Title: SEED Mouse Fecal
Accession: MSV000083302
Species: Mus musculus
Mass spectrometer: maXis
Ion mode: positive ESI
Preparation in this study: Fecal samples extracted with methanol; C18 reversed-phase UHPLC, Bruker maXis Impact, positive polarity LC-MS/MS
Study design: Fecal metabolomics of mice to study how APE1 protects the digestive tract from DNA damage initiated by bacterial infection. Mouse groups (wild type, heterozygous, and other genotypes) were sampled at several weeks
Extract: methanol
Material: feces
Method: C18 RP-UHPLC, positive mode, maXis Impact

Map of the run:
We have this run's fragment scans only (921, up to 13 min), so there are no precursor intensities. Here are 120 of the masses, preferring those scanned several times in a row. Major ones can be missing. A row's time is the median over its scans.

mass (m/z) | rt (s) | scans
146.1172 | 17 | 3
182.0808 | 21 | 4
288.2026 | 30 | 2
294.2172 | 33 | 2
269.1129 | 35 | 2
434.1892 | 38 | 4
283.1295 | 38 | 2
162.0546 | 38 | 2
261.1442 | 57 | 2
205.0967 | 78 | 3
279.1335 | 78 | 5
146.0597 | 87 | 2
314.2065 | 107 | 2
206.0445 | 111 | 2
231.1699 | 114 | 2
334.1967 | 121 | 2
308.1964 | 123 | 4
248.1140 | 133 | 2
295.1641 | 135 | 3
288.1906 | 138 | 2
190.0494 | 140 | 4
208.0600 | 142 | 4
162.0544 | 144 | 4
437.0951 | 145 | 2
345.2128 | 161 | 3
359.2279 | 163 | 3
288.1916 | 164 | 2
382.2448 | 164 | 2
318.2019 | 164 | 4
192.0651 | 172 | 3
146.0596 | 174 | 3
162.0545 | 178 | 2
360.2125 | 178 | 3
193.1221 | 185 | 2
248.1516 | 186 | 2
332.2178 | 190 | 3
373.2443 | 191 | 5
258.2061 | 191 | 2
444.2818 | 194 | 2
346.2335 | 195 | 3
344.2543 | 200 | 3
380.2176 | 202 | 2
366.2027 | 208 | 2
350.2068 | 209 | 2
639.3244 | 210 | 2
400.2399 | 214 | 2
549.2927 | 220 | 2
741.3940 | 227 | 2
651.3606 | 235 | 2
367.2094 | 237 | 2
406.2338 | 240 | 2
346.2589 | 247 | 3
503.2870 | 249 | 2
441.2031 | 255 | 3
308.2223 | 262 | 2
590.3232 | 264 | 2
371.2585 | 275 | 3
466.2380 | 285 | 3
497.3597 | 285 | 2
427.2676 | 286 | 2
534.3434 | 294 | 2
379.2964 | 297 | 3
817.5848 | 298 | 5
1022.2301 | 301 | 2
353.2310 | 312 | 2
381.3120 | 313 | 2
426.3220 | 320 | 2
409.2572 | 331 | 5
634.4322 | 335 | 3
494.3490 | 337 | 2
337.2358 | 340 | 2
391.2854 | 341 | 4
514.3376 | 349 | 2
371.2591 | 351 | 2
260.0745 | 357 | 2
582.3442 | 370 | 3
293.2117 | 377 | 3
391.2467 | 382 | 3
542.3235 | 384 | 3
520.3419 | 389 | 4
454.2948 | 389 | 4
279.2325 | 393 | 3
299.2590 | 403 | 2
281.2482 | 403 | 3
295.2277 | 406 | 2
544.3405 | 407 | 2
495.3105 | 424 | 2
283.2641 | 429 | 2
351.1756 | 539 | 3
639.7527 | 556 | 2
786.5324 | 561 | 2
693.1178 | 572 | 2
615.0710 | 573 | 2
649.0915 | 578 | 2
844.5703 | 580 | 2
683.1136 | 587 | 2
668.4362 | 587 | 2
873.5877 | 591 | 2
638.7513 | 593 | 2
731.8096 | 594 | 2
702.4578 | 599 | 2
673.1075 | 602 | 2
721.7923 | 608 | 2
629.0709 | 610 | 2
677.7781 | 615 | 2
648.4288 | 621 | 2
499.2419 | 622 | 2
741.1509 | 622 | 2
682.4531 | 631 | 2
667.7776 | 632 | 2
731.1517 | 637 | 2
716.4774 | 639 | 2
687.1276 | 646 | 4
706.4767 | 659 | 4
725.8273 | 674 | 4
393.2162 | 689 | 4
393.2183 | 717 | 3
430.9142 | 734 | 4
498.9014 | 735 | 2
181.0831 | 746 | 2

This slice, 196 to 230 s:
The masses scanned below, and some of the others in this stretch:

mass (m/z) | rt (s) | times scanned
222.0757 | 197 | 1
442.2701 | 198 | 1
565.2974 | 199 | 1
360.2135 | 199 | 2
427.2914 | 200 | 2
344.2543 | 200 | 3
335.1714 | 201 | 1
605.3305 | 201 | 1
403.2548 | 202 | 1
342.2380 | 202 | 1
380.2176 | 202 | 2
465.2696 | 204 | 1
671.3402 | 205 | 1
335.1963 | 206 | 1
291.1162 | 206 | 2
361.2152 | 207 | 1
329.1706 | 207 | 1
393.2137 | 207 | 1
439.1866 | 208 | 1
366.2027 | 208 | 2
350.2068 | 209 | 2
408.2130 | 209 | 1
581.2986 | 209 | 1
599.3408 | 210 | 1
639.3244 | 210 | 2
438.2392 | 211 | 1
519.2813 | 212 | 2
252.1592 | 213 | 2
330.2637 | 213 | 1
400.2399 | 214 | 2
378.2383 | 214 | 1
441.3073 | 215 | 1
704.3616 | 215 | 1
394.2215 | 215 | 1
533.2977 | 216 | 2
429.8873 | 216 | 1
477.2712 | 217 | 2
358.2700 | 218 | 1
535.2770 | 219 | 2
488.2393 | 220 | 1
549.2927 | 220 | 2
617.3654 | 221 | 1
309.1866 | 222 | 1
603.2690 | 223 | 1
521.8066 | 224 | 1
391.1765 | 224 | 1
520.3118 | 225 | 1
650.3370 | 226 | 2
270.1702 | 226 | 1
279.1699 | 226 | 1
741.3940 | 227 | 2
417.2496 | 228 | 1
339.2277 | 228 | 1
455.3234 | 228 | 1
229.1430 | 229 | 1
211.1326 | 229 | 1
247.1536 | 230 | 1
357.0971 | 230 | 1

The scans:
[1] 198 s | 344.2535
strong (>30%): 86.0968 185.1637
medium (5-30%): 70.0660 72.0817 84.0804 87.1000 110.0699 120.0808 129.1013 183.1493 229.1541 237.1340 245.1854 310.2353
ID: C17H34N3O4+; most likely C17H33N3O4 as [M+H]+. No structure assigned. Estimated probability 0.91. Likely class: Polypeptides.
Peaks:
  m/z 245.1854 C12H25N2O3+ (loss of C5H9NO)
  m/z 229.1541 C11H21N2O3+
  m/z 185.1637 C10H21N2O+
  m/z 183.1493 C10H19N2O+
  m/z 129.1013 C6H13N2O+
  m/z 120.0808 C8H10N+
  m/z 86.0968 C5H12N+
  m/z 84.0804 C5H10N+
  m/z 72.0817 C4H10N+
  m/z 70.0660 C4H8N+
Structure candidates for C17H33N3O4 [M+H]+, most likely first:
  Val-Ile-Ile, CCC(C)C(NC(=O)C(NC(=O)C(N)C(C)C)C(C)CC)C(=O)O, p=6%
  Val-Ile-Leu, CCC(C)C(NC(=O)C(N)C(C)C)C(=O)NC(CC(C)C)C(=O)O, p=4%
  Val-Leu-Ile, CCC(C)C(NC(=O)C(CC(C)C)NC(=O)C(N)C(C)C)C(=O)O, p=3%
  none of these, p=87%

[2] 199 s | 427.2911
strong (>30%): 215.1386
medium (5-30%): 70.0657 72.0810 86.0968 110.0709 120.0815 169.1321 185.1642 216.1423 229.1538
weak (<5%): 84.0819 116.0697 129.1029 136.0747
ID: C21H39N4O5+; most likely C21H38N4O5 as [M+H]+. No structure assigned. Estimated probability 0.86. Likely class: Polypeptides. This scan alone may not settle the call.
Peaks:
  m/z 229.1538 C11H21N2O3+
  m/z 215.1386 C10H19N2O3+
  m/z 185.1642 C10H21N2O+
  m/z 129.1029 C6H13N2O+
  m/z 120.0815 C8H10N+
  m/z 116.0697 C5H10NO2+
  m/z 110.0709 C5H8N3+
  m/z 86.0968 C5H12N+
  m/z 84.0819 C5H10N+
  m/z 72.0810 C4H10N+
  m/z 70.0657 C4H8N+
Structure candidates for C21H38N4O5 [M+H]+, most likely first:
  CC(C)CC(NC(=O)C(N)C(C)C)C(=O)N1CCCC1C(=O)NC(C(=O)O)C(C)C, p=12%
  CCC(C)C(NC(=O)C(N)C(C)C)C(=O)N1CCCC1C(=O)NC(C(=O)O)C(C)C (in silico), p=5%
  none of these, p=83%

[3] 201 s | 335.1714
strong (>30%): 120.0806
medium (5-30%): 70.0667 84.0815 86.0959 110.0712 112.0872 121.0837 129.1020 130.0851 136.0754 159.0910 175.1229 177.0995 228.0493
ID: C16H23N4O4+; most likely C16H22N4O4 as [M+H]+. No structure assigned. This scan alone may not settle the call. Estimated probability 0.75.
Peaks:
  m/z 175.1229 C11H15N2+
  m/z 159.0910 C10H11N2+
  m/z 136.0754 C8H10NO+
  m/z 129.1020 C6H13N2O+
  m/z 120.0806 C8H10N+
  m/z 112.0872 C5H10N3+
  m/z 110.0712 C5H8N3+
  m/z 86.0959 C5H12N+
  m/z 84.0815 C5H10N+
Structure candidates for C16H22N4O4 [M+H]+, most likely first:
  COc1cc(C=CC(=O)NC2CCCN2C(=N)N)cc(OC)c1O (in silico), p=11%
  none of these, p=89%

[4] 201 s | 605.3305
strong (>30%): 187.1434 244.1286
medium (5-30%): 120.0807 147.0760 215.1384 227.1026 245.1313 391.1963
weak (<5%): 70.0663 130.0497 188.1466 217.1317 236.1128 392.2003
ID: C29H45N6O8+; most likely C29H44N6O8 as [M+H]+. No structure assigned. Estimated probability 0.96. Likely class: Polypeptides.
Peaks:
  m/z 244.1286 C10H18N3O4+
  m/z 215.1384 C10H19N2O3+
  m/z 187.1434 C9H19N2O2+
  m/z 147.0760 C5H11N2O3+
  m/z 120.0807 C8H10N+

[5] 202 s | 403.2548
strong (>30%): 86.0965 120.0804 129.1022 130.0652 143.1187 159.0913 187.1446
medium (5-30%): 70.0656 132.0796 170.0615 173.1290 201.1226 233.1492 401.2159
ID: C18H35N4O6+; most likely C18H34N4O6 as [M+H]+. No structure assigned. This scan alone may not settle the call. Estimated probability 0.84.
Peaks:
  m/z 233.1492 C10H21N2O4+
  m/z 201.1226 C9H17N2O3+
  m/z 187.1446 C9H19N2O2+
  m/z 173.1290 C8H17N2O2+
  m/z 159.0913 C10H11N2+
  m/z 143.1187 C7H15N2O+
  m/z 130.0652 C9H8N+
  m/z 129.1022 C6H13N2O+
  m/z 120.0804 C8H10N+
  m/z 86.0965 C5H12N+
  m/z 70.0656 C4H8N+

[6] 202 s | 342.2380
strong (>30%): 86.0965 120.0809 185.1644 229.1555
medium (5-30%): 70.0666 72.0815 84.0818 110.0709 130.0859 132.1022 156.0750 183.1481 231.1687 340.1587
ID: C17H32N3O4+; most likely C17H31N3O4 as [M+H]+. No structure assigned. Estimated probability 0.94. Likely class: Carboxylic acids and derivatives.
Peaks:
  m/z 231.1687 C11H23N2O3+
  m/z 229.1555 C11H21N2O3+
  m/z 185.1644 C10H21N2O+
  m/z 183.1481 C10H19N2O+
  m/z 132.1022 C6H14NO2+
  m/z 130.0859 C6H12NO2+
  m/z 120.0809 C8H10N+
  m/z 110.0709 C5H8N3+
  m/z 86.0965 C5H12N+
  m/z 84.0818 C5H10N+
  m/z 72.0815 C4H10N+

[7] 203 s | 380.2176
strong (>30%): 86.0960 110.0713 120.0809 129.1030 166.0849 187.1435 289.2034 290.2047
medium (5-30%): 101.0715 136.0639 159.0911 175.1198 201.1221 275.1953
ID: C19H30N3O5+; most likely C19H29N3O5 as [M+H]+. No structure assigned. Estimated probability 0.77.
Peaks:
  m/z 289.2034 C18H27NO2+•
  m/z 275.1953 C13H27N2O4+
  m/z 201.1221 C9H17N2O3+
  m/z 187.1435 C9H19N2O2+
  m/z 159.0911 C10H11N2+
  m/z 136.0639 C7H8N2O+•
  m/z 129.1030 C6H13N2O+
  m/z 120.0809 C8H10N+
  m/z 110.0713 C5H8N3+
  m/z 101.0715 C4H9N2O+
  m/z 86.0960 C5H12N+
Structure candidates for C19H29N3O5 [M+H]+, most likely first:
  Thr-Leu-Phe, CC(C)CC(NC(=O)C(N)C(C)O)C(=O)NC(Cc1ccccc1)C(=O)O, p=15%
  Leu-Thr-Phe, CC(C)CC(N)C(=O)NC(C(=O)NC(Cc1ccccc1)C(=O)O)C(C)O, p=9%
  Leu-Phe-Thr, CC(C)CC(N)C(=O)NC(Cc1ccccc1)C(=O)NC(C(=O)O)C(C)O, p=5%
  CC(C)CC(N)C(=O)NC(CCO)C(=O)NC(Cc1ccccc1)C(=O)O (in silico), p=3%
  none of these, p=68%

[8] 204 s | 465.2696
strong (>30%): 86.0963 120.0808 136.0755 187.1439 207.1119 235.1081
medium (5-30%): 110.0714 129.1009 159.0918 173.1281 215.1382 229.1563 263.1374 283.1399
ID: C23H37N4O6+; most likely C23H36N4O6 as [M+H]+. No structure assigned. This scan alone may not settle the call. Estimated probability 0.75.
Peaks:
  m/z 283.1399 C12H19N4O4+
  m/z 263.1374 C14H19N2O3+
  m/z 235.1081 C12H15N2O3+
  m/z 229.1563 C11H21N2O3+
  m/z 215.1382 C10H19N2O3+
  m/z 207.1119 C11H15N2O2+
  m/z 187.1439 C9H19N2O2+
  m/z 173.1281 C8H17N2O2+
  m/z 159.0918 C10H11N2+
  m/z 136.0755 C8H10NO+
  m/z 120.0808 C8H10N+
  m/z 110.0714 C5H8N3+
  m/z 86.0963 C5H12N+

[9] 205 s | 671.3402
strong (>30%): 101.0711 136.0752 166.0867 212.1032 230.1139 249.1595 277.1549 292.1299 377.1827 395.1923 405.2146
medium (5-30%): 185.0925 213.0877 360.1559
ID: By mass alone: 101.0711 C4H9N2O+. Ranked ion formulas (unconfirmed): C32H51N2O13+ 0.14. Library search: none.

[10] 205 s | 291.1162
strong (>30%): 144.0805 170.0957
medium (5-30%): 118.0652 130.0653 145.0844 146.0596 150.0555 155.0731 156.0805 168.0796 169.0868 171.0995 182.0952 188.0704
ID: C15H19N2O2S+; most likely C15H18N2O2S as [M+H]+. No structure assigned. Estimated probability 0.87.
Peaks:
  m/z 188.0704 C11H10NO2+
  m/z 182.0952 C13H12N+
  m/z 170.0957 C12H12N+
  m/z 156.0805 C11H10N+
  m/z 155.0731 C11H9N+•
  m/z 150.0555 C8H8NO2+
  m/z 146.0596 C9H8NO+
  m/z 144.0805 C10H10N+
  m/z 130.0653 C9H8N+
  m/z 118.0652 C8H8N+
Structure candidates for C15H18N2O2S [M+H]+, most likely first:
  CSCCC1NC(C(=O)O)Cc2c1[nH]c1ccccc21 (in silico), p=18%
  none of these, p=82%

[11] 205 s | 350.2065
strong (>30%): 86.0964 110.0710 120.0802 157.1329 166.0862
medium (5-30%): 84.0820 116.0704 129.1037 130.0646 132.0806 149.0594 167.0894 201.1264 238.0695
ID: Tentative composition C18H28N3O4+. Estimated probability 0.56.
Peaks:
  m/z 166.0862 C9H12NO2+
  m/z 157.1329 C8H17N2O+
  m/z 149.0594 C9H9O2+
  m/z 132.0806 C9H10N+
  m/z 130.0646 C9H8N+
  m/z 120.0802 C8H10N+
  m/z 116.0704 C5H10NO2+
  m/z 110.0710 C5H8N3+
  m/z 86.0964 C5H12N+
Structure candidates for C18H27N3O4 [M+H]+, most likely first:
  Leu-Ala-Phe, CC(C)CC(N)C(=O)NC(C)C(=O)NC(Cc1ccccc1)C(=O)O, p=20%
  Ala-Leu-Phe, CC(C)CC(NC(=O)C(C)N)C(=O)NC(Cc1ccccc1)C(=O)O, p=11%
  Ile-Ala-Phe, CCC(C)C(N)C(=O)NC(C)C(=O)NC(Cc1ccccc1)C(=O)O, p=6%
  Ala-Ile-Phe, CCC(C)C(NC(=O)C(C)N)C(=O)NC(Cc1ccccc1)C(=O)O, p=4%
  none of these, p=59%

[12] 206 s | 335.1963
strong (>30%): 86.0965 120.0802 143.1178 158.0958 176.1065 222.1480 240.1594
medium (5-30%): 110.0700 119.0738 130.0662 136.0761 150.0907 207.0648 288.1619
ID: Tentative composition C18H27N2O4+. Estimated probability 0.52.
Peaks:
  m/z 240.1594 C13H22NO3+ (loss of C5H5NO)
  m/z 222.1480 C13H20NO2+
  m/z 207.0648 C11H11O4+
  m/z 176.1065 C11H14NO+
  m/z 158.0958 C11H12N+
  m/z 150.0907 C9H12NO+
  m/z 143.1178 C7H15N2O+
  m/z 136.0761 C8H10NO+
  m/z 130.0662 C9H8N+
  m/z 120.0802 C8H10N+
  m/z 119.0738 C8H9N+•
  m/z 86.0965 C5H12N+
Structure candidates for C18H26N2O4 [M+H]+, most likely first:
  CCC(=O)c1ccc(CC(N)C(=O)NC(CC(C)C)C(=O)O)cc1, p=7%
  COC(=O)C(Cc1ccccc1)NC(=O)C(CC(C)C)NC(C)=O, p=6%
  none of these, p=87%

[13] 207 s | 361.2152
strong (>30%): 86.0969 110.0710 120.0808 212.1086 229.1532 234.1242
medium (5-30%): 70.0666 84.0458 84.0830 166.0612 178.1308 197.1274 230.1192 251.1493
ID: By mass alone: 120.0808 C8H10N+, 86.0969 C5H12N+. Often a marker: 120.0808 (phenylalanine immonium), 86.0969 (leucine or isoleucine immonium); isomers are possible. No confident formula. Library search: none.

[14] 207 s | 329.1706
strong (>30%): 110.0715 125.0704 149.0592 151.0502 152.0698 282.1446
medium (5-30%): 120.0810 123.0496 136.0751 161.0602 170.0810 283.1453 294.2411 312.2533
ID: By mass alone: 120.0810 C8H10N+. Ranked ion formulas (unconfirmed): C15H25N2O6+ 0.26. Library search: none.

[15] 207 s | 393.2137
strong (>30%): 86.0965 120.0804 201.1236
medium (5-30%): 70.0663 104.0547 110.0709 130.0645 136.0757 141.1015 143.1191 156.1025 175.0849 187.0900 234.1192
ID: Tentatively Leu-Asn-Phe, CC(C)CC(N)C(=O)NC(CC(N)=O)C(=O)NC(Cc1ccccc1)C(=O)O or a related isomer (C19H28N4O5, [M+H]+). Estimated probability 0.52. Likely class: Polypeptides.
Peaks:
  m/z 201.1236 C9H17N2O3+
  m/z 156.1025 C8H14NO2+
  m/z 143.1191 C7H15N2O+
  m/z 141.1015 C7H13N2O+
  m/z 136.0757 C8H10NO+
  m/z 130.0645 C9H8N+
  m/z 120.0804 C8H10N+
  m/z 110.0709 C5H8N3+
  m/z 86.0965 C5H12N+

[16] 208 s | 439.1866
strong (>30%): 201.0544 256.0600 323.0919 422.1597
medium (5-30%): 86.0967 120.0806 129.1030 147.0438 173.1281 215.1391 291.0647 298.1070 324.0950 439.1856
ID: C24H27N2O6+; most likely C24H26N2O6 as [M+H]+. No structure assigned. Estimated probability 0.83.
Peaks:
  m/z 439.1856 precursor
  m/z 422.1597 C24H24NO6+ (loss of NH3)
  m/z 323.0919 C19H15O5+
  m/z 298.1070 C17H16NO4+
  m/z 291.0647 C18H11O4+
  m/z 256.0600 C14H10NO4+
  m/z 215.1391 C10H19N2O3+
  m/z 201.0544 C12H9O3+
  m/z 173.1281 C8H17N2O2+
  m/z 147.0438 C9H7O2+
  m/z 129.1030 C6H13N2O+
  m/z 120.0806 C8H10N+
  m/z 86.0967 C5H12N+

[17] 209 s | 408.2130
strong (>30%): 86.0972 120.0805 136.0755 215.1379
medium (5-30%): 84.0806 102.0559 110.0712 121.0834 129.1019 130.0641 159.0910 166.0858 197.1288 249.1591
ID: C20H30N3O6+; most likely C20H29N3O6 as [M+H]+. No structure assigned. Estimated probability 0.93.
Peaks:
  m/z 249.1591 C14H21N2O2+
  m/z 215.1379 C10H19N2O3+
  m/z 197.1288 C10H17N2O2+
  m/z 166.0858 C9H12NO2+
  m/z 159.0910 C10H11N2+
  m/z 136.0755 C8H10NO+
  m/z 130.0641 C9H8N+
  m/z 129.1019 C6H13N2O+
  m/z 120.0805 C8H10N+
  m/z 110.0712 C5H8N3+
  m/z 102.0559 C4H8NO2+
  m/z 86.0972 C5H12N+
  m/z 84.0806 C5H10N+
Structure candidates for C20H29N3O6 [M+H]+, most likely first:
  Glu-Ile-Phe, CCC(C)C(NC(=O)C(N)CCC(=O)O)C(=O)NC(Cc1ccccc1)C(=O)O, p=15%
  Glu-Leu-Phe, CC(C)CC(NC(=O)C(N)CCC(=O)O)C(=O)NC(Cc1ccccc1)C(=O)O, p=12%
  none of these, p=73%

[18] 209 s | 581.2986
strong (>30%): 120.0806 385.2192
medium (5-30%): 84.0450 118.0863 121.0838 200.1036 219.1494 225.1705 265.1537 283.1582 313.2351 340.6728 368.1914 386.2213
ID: By mass alone: 120.0806 C8H10N+, 118.0863 C5H12NO2+, 84.0450 C4H6NO+. Often a marker: 120.0806 (phenylalanine immonium); isomers are possible. No confident formula. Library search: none.

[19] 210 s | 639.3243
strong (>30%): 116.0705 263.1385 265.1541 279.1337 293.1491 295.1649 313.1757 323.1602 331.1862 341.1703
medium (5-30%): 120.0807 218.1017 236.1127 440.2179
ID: Tentative composition C30H47N4O11+. Estimated probability 0.64.
Peaks:
  m/z 341.1703 C16H25N2O6+
  m/z 331.1862 C15H27N2O6+
  m/z 323.1602 C16H23N2O5+
  m/z 313.1757 C15H25N2O5+
  m/z 295.1649 C15H23N2O4+
  m/z 293.1491 C15H21N2O4+
  m/z 279.1337 C14H19N2O4+
  m/z 265.1541 C14H21N2O3+
  m/z 263.1385 C14H19N2O3+
  m/z 236.1127 C9H18NO6+
  m/z 218.1017 C9H16NO5+
  m/z 120.0807 C8H10N+
  m/z 116.0705 C5H10NO2+
Structure candidates for C30H46N4O11 [M+H]+, most likely first:
  CC(C)CC(NC(=O)C(NCC(=O)C(O)C(O)C(O)CO)C(C)O)C(=O)NC(Cc1ccccc1)C(=O)N1CCCC1C(=O)O (in silico), p=14%
  none of these, p=86%

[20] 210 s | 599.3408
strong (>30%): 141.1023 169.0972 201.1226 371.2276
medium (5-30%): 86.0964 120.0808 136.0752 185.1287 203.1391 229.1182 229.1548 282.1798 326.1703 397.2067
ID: Tentative composition C27H47N6O9+. Estimated probability 0.71.
Peaks:
  m/z 326.1703 C15H24N3O5+
  m/z 229.1548 C11H21N2O3+
  m/z 203.1391 C9H19N2O3+
  m/z 201.1226 C9H17N2O3+
  m/z 185.1287 C9H17N2O2+
  m/z 169.0972 C8H13N2O2+
  m/z 141.1023 C7H13N2O+
  m/z 136.0752 C8H10NO+
  m/z 120.0808 C8H10N+
  m/z 86.0964 C5H12N+

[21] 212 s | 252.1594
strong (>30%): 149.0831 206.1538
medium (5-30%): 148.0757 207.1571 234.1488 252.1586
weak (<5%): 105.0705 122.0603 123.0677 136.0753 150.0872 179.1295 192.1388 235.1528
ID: C14H22NO3+; most likely C14H21NO3 as [M+H]+. No structure assigned. Estimated probability 0.98.
Peaks:
  m/z 252.1586 precursor
  m/z 234.1488 C14H20NO2+ (loss of H2O)
  m/z 206.1538 C13H20NO+ (loss of CH2O2)
  m/z 149.0831 C9H11NO+•
  m/z 148.0757 C9H10NO+
  m/z 122.0603 C7H8NO+

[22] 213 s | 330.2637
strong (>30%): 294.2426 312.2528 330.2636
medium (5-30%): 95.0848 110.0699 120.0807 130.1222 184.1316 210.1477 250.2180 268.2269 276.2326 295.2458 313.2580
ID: C18H36NO4+; most likely C18H35NO4 as [M+H]+. No structure assigned. Estimated probability 0.80.
Peaks:
  m/z 330.2636 precursor
  m/z 312.2528 C18H34NO3+ (loss of H2O)
  m/z 294.2426 C18H32NO2+ (loss of 2 H2O)
  m/z 276.2326 C18H30NO+ (loss of 3 H2O)
  m/z 268.2269 C16H30NO2+ (loss of C2H6O2)
  m/z 250.2180 C16H28NO+
  m/z 130.1222 C7H16NO+
  m/z 120.0807 C8H10N+
  m/z 95.0848 C7H11+

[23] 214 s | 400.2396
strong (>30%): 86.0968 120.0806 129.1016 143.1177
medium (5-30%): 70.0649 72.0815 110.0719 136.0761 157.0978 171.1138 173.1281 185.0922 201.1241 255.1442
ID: By mass alone: 136.0761 C8H10NO+, 120.0806 C8H10N+, 86.0968 C5H12N+, 72.0815 C4H10N+, 70.0649 C4H8N+. Often a marker: 136.0761 (tyrosine immonium), 120.0806 (phenylalanine immonium), 86.0968 (leucine or isoleucine immonium); isomers are possible. No confident formula. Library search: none.

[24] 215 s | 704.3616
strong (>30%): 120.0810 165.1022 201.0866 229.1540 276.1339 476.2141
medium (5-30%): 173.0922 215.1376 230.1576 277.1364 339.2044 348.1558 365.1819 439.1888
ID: C33H50N7O10+; most likely C33H49N7O10 as [M+H]+. No structure assigned. Estimated probability 0.95. Likely class: Polypeptides.
Peaks:
  m/z 476.2141 C22H30N5O7+
  m/z 439.1888 C24H27N2O6+
  m/z 276.1339 C14H18N3O3+
  m/z 229.1540 C11H21N2O3+
  m/z 201.0866 C8H13N2O4+
  m/z 173.0922 C7H13N2O3+
  m/z 165.1022 C9H13N2O+
  m/z 120.0810 C8H10N+

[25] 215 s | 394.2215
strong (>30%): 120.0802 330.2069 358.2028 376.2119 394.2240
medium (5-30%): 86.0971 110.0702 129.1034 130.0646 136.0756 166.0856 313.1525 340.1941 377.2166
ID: Tentative composition C21H32NO6+. Estimated probability 0.80.
Peaks:
  m/z 394.2240 precursor
  m/z 376.2119 C21H30NO5+ (loss of H2O)
  m/z 358.2028 C21H28NO4+ (loss of 2 H2O)
  m/z 330.2069 C20H28NO3+ (loss of CH2O2 + H2O)
  m/z 313.1525 C15H23NO6+•
  m/z 166.0856 C9H12NO2+
  m/z 136.0756 C8H10NO+
  m/z 130.0646 C9H8N+
  m/z 120.0802 C8H10N+
  m/z 86.0971 C5H12N+

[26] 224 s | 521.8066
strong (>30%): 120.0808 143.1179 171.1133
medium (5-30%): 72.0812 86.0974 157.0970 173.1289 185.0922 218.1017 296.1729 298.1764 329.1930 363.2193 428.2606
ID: By mass alone: 120.0808 C8H10N+, 86.0974 C5H12N+, 72.0812 C4H10N+. Often a marker: 120.0808 (phenylalanine immonium), 86.0974 (leucine or isoleucine immonium); isomers are possible. No confident formula. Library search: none.

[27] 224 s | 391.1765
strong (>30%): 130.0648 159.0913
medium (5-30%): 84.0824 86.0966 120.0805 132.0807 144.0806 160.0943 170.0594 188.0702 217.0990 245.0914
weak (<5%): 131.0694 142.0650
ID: Neutral formula C22H22N4O3 ([M+H]+); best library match H-trp-trp-oh, SMILES C(c1c[nH]c2ccccc12)C(N)C(=O)NC(Cc1c[nH]c2ccccc12)C(=O)O. Belongs to Carboxylic acids and derivatives.
Peaks:
  m/z 245.0914 C13H13N2O3+
  m/z 188.0702 C11H10NO2+
  m/z 170.0594 C11H8NO+
  m/z 159.0913 C10H11N2+ tryptophan immonium
  m/z 144.0806 C10H10N+
  m/z 142.0650 C10H8N+
  m/z 132.0807 C9H10N+
  m/z 130.0648 C9H8N+ indolylmethyl (quinolinium)

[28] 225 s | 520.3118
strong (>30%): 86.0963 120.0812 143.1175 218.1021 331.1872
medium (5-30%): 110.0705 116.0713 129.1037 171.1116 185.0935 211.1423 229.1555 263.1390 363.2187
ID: By mass alone: 120.0812 C8H10N+, 116.0713 C5H10NO2+, 86.0963 C5H12N+. Often a marker: 120.0812 (phenylalanine immonium), 86.0963 (leucine or isoleucine immonium); isomers are possible. No confident formula. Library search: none.

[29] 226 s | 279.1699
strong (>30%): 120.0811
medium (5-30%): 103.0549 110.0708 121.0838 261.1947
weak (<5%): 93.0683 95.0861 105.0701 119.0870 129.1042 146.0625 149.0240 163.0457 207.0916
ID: C15H23N2O3+; most likely C15H22N2O3 as [M+H]+. No structure assigned. Estimated probability 0.94. Likely class: Carboxylic acids and derivatives.
Peaks:
  m/z 120.0811 C8H10N+
  m/z 103.0549 C8H7+
  m/z 95.0861 C7H11+

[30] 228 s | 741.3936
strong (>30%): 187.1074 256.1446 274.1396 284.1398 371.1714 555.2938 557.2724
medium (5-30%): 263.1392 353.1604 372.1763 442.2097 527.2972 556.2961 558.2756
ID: C36H53N8O9+; most likely C36H52N8O9 as [M+H]+. No structure assigned. Estimated probability 0.95. Likely class: Polypeptides.
Peaks:
  m/z 284.1398 C16H18N3O2+
  m/z 263.1392 C14H19N2O3+
  m/z 256.1446 C15H18N3O+
  m/z 187.1074 C8H15N2O3+

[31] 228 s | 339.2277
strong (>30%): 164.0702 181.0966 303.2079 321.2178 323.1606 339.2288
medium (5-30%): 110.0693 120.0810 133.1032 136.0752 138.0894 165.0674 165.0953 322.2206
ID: Tentative composition C18H31N2O4+. Estimated probability 0.67.
Peaks:
  m/z 339.2288 precursor
  m/z 321.2178 C18H29N2O3+ (loss of H2O)
  m/z 303.2079 C18H27N2O2+ (loss of 2 H2O)
  m/z 181.0966 C9H13N2O2+
  m/z 164.0702 C9H10NO2+
  m/z 136.0752 C8H10NO+
  m/z 120.0810 C8H10N+

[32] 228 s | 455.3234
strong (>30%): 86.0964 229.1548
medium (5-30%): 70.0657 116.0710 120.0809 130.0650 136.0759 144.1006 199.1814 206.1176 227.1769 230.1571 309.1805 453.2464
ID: C23H43N4O5+; most likely C23H42N4O5 as [M+H]+. No structure assigned. Estimated probability 0.91. Likely class: Polypeptides.
Peaks:
  m/z 309.1805 C16H25N2O4+
  m/z 229.1548 C11H21N2O3+
  m/z 227.1769 C12H23N2O2+
  m/z 206.1176 C12H16NO2+
  m/z 199.1814 C11H23N2O+
  m/z 136.0759 C8H10NO+
  m/z 130.0650 C9H8N+
  m/z 120.0809 C8H10N+
  m/z 116.0710 C5H10NO2+
  m/z 86.0964 C5H12N+
  m/z 70.0657 C4H8N+

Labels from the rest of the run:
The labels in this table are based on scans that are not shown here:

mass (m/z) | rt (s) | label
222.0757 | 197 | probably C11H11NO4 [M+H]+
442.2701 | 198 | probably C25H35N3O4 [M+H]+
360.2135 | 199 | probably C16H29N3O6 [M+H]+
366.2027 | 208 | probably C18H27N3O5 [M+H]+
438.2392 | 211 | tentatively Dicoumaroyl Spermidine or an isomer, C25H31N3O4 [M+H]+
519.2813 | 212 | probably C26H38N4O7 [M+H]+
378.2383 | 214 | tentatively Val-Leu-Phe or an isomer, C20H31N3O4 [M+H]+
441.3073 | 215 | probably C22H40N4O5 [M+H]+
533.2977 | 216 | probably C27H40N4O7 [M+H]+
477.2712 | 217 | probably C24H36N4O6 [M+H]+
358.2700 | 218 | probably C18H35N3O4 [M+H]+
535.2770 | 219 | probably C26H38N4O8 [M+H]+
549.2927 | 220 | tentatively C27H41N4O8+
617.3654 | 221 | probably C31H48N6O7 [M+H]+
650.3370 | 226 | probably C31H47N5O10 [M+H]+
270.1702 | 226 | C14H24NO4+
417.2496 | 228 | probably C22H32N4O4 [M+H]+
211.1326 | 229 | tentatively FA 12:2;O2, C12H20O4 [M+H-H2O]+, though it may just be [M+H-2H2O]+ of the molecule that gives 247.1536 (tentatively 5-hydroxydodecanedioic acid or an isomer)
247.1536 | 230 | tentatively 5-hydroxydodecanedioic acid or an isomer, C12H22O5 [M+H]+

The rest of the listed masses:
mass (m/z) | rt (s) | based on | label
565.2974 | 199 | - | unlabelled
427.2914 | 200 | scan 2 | probably C21H38N4O5 [M+H]+
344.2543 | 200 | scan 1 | probably C17H33N3O4 [M+H]+
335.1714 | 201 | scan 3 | probably C16H22N4O4 [M+H]+
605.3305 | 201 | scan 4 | probably C29H44N6O8 [M+H]+
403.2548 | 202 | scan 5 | probably C18H34N4O6 [M+H]+
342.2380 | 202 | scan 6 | probably C17H31N3O4 [M+H]+
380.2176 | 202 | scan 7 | probably C19H29N3O5 [M+H]+
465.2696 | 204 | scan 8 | probably C23H36N4O6 [M+H]+
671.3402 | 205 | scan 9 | unlabelled
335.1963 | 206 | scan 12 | tentatively C18H27N2O4+
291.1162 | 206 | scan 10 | probably C15H18N2O2S [M+H]+
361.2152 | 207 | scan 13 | unlabelled
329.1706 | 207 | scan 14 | unlabelled
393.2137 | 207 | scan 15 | tentatively Leu-Asn-Phe or an isomer, C19H28N4O5 [M+H]+
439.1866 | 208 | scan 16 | probably C24H26N2O6 [M+H]+
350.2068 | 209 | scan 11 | tentatively C18H28N3O4+
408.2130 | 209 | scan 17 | probably C20H29N3O6 [M+H]+
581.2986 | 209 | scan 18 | unlabelled
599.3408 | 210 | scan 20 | tentatively C27H47N6O9+
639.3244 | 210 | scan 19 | tentatively C30H47N4O11+
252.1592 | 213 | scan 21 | probably C14H21NO3 [M+H]+
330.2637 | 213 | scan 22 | probably C18H35NO4 [M+H]+
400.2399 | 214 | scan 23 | unlabelled
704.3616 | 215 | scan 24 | probably C33H49N7O10 [M+H]+
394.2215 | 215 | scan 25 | tentatively C21H32NO6+
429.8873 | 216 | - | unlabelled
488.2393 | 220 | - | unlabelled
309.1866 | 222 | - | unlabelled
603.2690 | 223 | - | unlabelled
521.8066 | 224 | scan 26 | unlabelled
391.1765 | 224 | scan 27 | putatively H-trp-trp-oh, C22H22N4O3 [M+H]+
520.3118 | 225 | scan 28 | unlabelled
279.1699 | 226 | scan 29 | probably C15H22N2O3 [M+H]+
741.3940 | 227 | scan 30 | probably C36H52N8O9 [M+H]+
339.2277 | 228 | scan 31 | tentatively C18H31N2O4+
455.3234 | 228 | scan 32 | probably C23H42N4O5 [M+H]+
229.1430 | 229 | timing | probably [M+H-H2O]+ of the molecule that gives 247.1536 (tentatively 5-hydroxydodecanedioic acid or an isomer)
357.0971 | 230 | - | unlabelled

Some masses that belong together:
- At 230 s, 2 masses probably come from one molecule, tentatively 5-hydroxydodecanedioic acid or an isomer (C12H22O5): 247.1536 [M+H]+ and 229.1430 [M+H-H2O]+.